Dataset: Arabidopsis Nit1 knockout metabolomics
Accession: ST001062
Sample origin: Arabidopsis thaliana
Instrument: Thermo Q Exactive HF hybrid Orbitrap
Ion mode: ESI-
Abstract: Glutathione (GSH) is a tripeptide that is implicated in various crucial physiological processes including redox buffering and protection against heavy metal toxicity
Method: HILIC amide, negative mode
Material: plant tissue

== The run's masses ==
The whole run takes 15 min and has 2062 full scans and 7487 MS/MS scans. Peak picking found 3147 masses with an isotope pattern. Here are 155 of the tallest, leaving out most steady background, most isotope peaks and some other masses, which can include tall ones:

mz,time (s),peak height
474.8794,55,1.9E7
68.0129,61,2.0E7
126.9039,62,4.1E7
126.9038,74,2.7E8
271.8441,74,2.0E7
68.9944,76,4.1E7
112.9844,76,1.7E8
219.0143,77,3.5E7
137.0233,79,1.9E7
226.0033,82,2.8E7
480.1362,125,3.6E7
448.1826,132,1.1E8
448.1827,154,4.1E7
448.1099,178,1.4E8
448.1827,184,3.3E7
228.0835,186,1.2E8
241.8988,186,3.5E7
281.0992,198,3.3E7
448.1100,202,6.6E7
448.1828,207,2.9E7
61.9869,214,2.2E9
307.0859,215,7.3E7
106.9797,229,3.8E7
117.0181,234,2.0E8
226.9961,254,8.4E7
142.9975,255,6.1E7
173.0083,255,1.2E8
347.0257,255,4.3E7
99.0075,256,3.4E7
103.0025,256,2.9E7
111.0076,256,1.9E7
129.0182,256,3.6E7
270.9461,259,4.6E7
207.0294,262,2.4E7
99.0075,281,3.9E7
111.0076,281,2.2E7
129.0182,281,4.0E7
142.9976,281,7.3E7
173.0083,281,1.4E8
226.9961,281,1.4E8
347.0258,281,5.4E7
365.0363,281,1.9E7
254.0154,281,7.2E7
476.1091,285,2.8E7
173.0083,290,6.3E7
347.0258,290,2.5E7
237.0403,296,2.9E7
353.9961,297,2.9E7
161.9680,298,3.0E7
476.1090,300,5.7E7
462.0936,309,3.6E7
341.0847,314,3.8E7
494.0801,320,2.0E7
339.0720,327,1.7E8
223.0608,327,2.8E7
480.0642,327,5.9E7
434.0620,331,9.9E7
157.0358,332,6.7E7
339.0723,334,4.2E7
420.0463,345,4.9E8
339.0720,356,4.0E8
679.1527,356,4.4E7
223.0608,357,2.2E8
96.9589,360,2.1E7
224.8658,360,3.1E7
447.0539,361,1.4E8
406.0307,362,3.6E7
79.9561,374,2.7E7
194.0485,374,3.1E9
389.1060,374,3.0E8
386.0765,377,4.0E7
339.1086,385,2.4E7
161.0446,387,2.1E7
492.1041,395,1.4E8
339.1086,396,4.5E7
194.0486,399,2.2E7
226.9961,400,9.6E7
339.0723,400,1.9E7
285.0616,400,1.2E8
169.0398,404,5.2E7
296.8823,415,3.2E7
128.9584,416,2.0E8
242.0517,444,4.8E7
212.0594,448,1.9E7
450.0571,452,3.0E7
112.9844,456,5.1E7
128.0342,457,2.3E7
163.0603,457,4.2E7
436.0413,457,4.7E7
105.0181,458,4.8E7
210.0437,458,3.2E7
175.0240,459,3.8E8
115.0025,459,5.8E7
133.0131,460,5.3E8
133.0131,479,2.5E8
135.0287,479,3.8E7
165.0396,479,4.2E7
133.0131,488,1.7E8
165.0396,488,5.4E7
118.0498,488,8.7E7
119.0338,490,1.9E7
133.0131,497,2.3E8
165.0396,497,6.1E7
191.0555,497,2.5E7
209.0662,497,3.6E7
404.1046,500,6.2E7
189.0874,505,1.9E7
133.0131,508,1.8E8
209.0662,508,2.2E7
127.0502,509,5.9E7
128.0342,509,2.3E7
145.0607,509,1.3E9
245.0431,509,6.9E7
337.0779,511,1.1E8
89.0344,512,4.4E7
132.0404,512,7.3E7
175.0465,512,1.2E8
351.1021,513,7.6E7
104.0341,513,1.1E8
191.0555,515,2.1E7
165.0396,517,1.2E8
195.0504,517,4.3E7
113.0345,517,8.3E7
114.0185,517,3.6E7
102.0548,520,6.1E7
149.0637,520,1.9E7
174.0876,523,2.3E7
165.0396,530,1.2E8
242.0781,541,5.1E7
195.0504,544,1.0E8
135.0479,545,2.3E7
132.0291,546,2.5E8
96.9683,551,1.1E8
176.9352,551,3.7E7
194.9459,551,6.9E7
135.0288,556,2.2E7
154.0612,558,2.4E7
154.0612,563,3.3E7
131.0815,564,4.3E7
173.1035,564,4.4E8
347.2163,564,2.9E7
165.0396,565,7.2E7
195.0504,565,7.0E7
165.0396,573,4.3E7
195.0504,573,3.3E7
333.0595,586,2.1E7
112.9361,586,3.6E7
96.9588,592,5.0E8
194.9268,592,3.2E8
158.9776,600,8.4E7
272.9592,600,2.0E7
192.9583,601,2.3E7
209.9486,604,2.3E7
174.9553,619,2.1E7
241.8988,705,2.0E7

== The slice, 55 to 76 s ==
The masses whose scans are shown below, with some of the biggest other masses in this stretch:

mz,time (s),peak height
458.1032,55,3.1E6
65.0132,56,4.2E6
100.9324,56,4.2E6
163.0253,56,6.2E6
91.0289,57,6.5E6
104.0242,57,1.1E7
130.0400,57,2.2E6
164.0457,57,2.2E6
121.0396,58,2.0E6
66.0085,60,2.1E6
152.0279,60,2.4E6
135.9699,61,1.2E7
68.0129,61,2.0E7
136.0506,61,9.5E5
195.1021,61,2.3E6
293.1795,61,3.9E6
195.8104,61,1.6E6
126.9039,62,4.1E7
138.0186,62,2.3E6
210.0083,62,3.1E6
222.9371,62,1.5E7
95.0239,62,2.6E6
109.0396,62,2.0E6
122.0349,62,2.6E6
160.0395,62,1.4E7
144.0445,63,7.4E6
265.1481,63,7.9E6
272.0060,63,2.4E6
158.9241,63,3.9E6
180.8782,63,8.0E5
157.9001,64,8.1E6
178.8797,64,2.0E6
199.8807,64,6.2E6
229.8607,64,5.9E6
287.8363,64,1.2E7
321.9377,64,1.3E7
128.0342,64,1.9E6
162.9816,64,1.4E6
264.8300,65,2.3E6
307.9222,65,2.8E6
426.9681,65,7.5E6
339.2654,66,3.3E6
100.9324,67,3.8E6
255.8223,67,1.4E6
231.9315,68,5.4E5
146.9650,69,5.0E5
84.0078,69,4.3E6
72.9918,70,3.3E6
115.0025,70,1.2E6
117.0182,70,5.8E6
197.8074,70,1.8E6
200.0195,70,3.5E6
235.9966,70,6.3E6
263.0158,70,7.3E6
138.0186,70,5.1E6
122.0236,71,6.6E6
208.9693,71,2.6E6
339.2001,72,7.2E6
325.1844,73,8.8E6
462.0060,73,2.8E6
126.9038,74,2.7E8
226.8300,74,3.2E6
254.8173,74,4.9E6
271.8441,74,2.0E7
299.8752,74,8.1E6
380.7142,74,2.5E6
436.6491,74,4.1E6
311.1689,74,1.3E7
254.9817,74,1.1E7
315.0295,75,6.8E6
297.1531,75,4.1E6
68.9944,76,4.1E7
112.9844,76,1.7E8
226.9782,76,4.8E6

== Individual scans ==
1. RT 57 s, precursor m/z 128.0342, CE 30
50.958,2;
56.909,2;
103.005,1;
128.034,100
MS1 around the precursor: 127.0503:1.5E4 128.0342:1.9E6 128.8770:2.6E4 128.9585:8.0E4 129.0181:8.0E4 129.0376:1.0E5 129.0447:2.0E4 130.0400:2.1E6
Ion formula probably C5H6NO3-. A better scan would help confirm this.

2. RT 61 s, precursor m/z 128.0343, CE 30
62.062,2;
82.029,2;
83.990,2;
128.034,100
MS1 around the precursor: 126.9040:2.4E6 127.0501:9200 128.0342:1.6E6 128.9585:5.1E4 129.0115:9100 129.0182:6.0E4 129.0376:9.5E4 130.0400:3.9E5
Ion formula probably C5H6NO3-.

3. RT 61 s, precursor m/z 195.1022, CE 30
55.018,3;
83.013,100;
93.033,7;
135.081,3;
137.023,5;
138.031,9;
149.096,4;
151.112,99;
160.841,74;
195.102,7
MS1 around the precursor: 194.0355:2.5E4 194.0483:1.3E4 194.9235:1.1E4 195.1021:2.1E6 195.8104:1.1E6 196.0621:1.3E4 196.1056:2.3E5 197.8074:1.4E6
Ion formula probably C11H15O3-.
Assigned peaks: 83.013 C4H3O2- | 93.033 C6H5O- | 137.023 C7H5O3- (loss of C4H10) | 151.112 C10H15O- (loss of CO2) | 195.102 C11H15O3- (precursor)

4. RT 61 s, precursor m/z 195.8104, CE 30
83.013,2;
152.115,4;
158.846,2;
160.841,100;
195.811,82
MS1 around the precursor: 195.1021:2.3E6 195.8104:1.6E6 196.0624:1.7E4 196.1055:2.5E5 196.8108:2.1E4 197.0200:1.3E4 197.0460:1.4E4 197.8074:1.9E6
Likely inorganic or metal-containing ion.

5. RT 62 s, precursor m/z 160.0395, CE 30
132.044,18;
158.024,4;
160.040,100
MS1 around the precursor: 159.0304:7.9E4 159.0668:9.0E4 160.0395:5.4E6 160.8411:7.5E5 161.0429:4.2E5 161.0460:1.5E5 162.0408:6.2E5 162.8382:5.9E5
Likely formula C9H7NO2 ([M-H]-, ion C9H6NO2-). A better scan would help confirm this.
Assigned peaks: 132.044 C8H6NO- (loss of CO) | 160.040 C9H6NO2- (precursor)

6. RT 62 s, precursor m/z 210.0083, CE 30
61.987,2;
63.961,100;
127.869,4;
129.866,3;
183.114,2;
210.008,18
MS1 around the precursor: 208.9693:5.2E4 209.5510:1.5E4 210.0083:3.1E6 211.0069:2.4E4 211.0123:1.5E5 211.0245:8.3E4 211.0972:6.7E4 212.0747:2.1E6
Ion formula probably C5H8NO6S-. A better scan would help confirm this.

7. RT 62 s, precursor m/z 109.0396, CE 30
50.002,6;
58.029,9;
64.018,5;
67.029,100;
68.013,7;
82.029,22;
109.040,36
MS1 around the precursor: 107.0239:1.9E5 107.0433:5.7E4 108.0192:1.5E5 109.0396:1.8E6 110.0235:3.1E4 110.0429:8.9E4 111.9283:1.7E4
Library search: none. No formula scored well. Mass differences fit HCN to 82.029, C2H2O to 67.029. By mass alone: 68.013 C3H2NO-, 67.029 C3H3N2-.

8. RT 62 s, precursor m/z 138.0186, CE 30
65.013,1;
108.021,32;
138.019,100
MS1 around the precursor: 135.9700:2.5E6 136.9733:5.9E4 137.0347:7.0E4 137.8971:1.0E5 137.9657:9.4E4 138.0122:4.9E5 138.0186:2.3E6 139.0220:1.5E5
Ion formula probably C6H4NO3-. A better scan would help confirm this.

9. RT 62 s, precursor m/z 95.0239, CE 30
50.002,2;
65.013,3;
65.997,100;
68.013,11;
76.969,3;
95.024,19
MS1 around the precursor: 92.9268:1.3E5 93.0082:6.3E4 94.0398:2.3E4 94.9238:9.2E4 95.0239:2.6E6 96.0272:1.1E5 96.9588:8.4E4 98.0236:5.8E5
Likely formula C4H4N2O ([M-H]-, ion C4H3N2O-).
Assigned peaks: 65.997 C3NO- (loss of CH3N) | 68.013 C3H2NO- (loss of HCN) | 95.024 C4H3N2O- (precursor)

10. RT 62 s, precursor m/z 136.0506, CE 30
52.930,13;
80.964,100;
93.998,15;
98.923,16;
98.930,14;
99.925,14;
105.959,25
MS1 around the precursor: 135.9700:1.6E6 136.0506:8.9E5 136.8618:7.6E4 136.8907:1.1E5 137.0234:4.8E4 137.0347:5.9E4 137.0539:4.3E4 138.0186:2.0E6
Ion formula probably C6H6N3O-. A better scan would help confirm this. The spectrum may be mixed.

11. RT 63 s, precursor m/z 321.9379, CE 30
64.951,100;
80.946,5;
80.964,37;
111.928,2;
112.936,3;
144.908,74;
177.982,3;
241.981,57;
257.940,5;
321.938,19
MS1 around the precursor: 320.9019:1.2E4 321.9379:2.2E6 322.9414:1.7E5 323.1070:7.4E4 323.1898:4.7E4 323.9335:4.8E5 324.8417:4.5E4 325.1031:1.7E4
Likely inorganic or metal-containing ion.

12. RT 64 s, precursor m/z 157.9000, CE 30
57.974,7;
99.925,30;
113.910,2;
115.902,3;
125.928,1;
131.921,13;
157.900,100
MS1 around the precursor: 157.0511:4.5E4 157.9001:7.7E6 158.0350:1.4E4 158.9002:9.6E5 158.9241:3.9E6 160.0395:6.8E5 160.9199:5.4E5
Likely inorganic or metal-containing ion.

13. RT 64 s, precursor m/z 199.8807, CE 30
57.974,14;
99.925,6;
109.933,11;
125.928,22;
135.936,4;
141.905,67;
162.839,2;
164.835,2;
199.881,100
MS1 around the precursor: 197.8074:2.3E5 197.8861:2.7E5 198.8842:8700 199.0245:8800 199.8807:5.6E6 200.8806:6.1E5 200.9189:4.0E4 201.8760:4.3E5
Likely inorganic or metal-containing ion.

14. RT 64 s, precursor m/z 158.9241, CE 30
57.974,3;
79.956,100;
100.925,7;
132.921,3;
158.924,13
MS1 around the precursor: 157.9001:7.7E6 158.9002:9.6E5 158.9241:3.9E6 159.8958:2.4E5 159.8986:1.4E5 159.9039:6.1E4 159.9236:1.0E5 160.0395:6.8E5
Likely inorganic or metal-containing ion.

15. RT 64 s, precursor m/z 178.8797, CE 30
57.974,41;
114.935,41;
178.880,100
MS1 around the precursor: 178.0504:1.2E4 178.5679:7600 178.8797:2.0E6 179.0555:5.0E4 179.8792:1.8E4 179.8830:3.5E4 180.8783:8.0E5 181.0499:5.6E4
Likely inorganic or metal-containing ion. A better scan would help confirm this.

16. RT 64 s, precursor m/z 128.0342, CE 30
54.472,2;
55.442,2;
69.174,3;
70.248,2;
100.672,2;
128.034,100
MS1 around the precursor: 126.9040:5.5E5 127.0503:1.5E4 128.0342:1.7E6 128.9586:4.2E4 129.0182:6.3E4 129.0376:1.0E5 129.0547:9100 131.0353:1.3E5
Ion formula probably C5H6NO3-. A better scan would help confirm this.

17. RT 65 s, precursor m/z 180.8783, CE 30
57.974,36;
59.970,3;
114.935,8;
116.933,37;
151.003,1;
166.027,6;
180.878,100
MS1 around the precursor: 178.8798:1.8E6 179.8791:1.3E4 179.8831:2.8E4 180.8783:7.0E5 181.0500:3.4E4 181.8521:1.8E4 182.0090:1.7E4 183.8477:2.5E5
Likely inorganic or metal-containing ion.

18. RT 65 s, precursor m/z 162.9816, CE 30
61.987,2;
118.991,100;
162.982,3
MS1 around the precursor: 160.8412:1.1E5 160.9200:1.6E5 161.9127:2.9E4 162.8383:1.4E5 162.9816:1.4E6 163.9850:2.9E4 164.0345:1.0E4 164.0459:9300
[M-H]- of C3HF5O2, probably PFPrA, O=C(O)C(F)(F)C(F)(F)F. A better scan would help confirm this.
Assigned peaks: 118.991 C2F5- (loss of CO2) | 162.982 C3F5O2- (precursor)
Ranked candidates for C3HF5O2 [M-H]-: PFPrA, O=C(O)C(F)(F)C(F)(F)F: 0.87 | other: 0.13

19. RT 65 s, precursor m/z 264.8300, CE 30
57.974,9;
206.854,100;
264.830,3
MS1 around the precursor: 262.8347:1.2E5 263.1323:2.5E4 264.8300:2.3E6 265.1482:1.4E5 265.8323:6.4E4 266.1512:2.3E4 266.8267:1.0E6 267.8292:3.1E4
Likely inorganic or metal-containing ion. A better scan would help confirm this.

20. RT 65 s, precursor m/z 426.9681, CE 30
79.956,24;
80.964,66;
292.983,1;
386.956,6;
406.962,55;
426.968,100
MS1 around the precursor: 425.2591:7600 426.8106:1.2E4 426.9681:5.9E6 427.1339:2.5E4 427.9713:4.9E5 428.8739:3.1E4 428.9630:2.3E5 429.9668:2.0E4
Likely inorganic or metal-containing ion.

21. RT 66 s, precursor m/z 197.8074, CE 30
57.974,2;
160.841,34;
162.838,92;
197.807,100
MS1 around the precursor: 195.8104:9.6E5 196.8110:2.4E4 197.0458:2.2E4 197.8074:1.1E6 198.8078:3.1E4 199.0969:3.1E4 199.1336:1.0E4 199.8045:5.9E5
Likely inorganic or metal-containing ion. A better scan would help confirm this.

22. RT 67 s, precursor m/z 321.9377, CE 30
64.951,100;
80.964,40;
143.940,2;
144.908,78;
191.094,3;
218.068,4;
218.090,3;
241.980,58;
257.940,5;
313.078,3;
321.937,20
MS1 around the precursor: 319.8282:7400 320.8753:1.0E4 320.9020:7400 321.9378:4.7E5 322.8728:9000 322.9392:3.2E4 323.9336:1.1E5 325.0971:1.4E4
Likely inorganic or metal-containing ion.

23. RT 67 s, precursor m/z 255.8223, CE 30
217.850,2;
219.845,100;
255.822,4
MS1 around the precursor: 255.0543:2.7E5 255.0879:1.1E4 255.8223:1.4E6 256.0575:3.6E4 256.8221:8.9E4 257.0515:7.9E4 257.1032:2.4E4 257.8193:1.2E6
Likely inorganic or metal-containing ion. A better scan would help confirm this.

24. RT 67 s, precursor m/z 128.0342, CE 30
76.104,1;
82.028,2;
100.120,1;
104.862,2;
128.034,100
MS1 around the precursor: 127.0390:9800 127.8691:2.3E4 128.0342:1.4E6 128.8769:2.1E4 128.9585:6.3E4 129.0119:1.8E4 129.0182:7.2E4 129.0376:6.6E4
Ion formula probably C5H6NO3-.

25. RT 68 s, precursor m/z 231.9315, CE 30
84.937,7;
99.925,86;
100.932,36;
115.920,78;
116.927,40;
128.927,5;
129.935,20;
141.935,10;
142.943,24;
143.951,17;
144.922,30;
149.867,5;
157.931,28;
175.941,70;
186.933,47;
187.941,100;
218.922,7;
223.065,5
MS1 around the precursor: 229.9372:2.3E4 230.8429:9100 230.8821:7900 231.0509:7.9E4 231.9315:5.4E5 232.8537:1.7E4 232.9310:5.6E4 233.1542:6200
Likely inorganic or metal-containing ion.

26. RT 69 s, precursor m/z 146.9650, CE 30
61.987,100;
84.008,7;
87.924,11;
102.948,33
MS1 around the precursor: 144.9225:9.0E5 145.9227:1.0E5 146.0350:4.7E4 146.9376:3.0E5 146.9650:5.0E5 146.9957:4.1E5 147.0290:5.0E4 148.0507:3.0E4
Likely inorganic or metal-containing ion. A better scan would help confirm this. The spectrum may be mixed.

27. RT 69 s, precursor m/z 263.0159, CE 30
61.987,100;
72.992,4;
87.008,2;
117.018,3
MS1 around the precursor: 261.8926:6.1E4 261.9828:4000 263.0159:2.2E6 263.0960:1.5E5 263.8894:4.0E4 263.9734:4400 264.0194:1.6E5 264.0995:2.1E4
Likely inorganic or metal-containing ion. A better scan would help confirm this.

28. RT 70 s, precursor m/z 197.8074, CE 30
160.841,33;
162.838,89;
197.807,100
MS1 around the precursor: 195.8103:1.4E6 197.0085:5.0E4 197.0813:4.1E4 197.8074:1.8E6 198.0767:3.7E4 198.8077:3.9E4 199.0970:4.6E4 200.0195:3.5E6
Likely inorganic or metal-containing ion. A better scan would help confirm this.

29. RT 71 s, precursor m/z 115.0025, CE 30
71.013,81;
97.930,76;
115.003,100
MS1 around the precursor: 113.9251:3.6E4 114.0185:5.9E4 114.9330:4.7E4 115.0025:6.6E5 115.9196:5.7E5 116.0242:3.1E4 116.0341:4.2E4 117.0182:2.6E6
Tentatively Fumaric acid, O=C(O)C=CC(=O)O (C4H4O4, [M-H]-).
Assigned peaks: 71.013 C3H3O2- (loss of CO2) | 115.003 C4H3O4- (precursor)
Ranked candidates for C4H4O4 [M-H]-: Fumaric acid, O=C(O)C=CC(=O)O: 0.50 | other: 0.50

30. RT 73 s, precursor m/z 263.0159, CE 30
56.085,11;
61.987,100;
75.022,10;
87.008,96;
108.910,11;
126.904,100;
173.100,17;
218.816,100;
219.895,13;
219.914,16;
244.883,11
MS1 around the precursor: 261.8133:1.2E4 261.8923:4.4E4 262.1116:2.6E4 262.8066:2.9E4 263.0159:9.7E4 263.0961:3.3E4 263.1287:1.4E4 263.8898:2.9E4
Likely inorganic or metal-containing ion.

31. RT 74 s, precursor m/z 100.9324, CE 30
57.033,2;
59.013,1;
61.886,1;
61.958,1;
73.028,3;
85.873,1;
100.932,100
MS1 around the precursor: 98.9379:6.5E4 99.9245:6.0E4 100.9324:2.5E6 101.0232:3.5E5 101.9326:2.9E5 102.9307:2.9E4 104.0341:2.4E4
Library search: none. No formula scored well.

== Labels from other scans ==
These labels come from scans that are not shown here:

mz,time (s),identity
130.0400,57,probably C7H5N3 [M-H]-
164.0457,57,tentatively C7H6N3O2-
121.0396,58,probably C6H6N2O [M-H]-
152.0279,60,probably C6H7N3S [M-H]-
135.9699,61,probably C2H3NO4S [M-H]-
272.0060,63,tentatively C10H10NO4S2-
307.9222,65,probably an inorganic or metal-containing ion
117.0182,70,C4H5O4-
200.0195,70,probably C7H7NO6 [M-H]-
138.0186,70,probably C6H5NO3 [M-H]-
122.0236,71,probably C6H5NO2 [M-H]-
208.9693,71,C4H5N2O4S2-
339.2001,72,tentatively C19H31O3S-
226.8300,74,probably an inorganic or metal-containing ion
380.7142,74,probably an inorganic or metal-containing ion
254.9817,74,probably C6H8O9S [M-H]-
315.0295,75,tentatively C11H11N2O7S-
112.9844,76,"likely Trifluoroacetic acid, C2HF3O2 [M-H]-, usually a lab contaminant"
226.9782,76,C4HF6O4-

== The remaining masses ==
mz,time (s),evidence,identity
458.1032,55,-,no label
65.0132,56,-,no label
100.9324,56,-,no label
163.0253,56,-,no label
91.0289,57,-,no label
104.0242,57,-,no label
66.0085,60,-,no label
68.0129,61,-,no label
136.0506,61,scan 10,tentatively C6H6N3O- (the spectrum may be mixed)
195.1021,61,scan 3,tentatively C11H15O3-
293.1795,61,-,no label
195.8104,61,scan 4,probably an inorganic or metal-containing ion
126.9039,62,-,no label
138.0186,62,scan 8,tentatively C6H4NO3-
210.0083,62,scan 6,tentatively C5H8NO6S-
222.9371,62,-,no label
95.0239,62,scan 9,probably C4H4N2O [M-H]-
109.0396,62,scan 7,no label
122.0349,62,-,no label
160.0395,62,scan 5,probably C9H7NO2 [M-H]-
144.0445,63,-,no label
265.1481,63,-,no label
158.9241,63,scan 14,probably an inorganic or metal-containing ion
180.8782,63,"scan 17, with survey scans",probably an isotope peak of 178.8797
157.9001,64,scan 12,probably an inorganic or metal-containing ion
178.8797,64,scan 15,probably an inorganic or metal-containing ion
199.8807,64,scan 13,probably an inorganic or metal-containing ion
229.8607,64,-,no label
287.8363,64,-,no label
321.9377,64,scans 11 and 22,probably an inorganic or metal-containing ion
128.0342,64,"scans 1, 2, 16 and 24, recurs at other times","tentatively C5H6NO3- (perhaps background, or a peak's tail)"
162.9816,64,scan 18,"likely PFPrA, C3HF5O2 [M-H]-"
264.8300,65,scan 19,probably an inorganic or metal-containing ion
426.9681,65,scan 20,probably an inorganic or metal-containing ion
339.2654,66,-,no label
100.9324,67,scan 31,no label
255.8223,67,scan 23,probably an inorganic or metal-containing ion
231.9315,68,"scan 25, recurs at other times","probably an inorganic or metal-containing ion (perhaps background, or a peak's tail)"
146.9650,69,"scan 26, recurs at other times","probably an inorganic or metal-containing ion (perhaps background, or a peak's tail)"
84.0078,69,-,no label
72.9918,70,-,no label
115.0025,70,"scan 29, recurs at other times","tentatively Fumaric acid, C4H4O4 [M-H]- (perhaps background, or a peak's tail)"
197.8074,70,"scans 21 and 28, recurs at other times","probably an inorganic or metal-containing ion (perhaps background, or a peak's tail)"
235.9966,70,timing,probably [M+Cl]- of the molecule that gives 200.0195 (C7H7NO6)
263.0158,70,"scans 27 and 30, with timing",probably [M+NO3]- of the molecule that gives 200.0195 (C7H7NO6)
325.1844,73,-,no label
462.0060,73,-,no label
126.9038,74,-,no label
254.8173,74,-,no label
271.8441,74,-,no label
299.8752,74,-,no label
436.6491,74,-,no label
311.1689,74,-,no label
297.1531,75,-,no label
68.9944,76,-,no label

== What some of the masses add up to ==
- At 70 s, 3 masses probably come from one molecule, C7H7NO6: 200.0195 [M-H]-, 235.9966 [M+Cl]- and 263.0158 [M+NO3]-.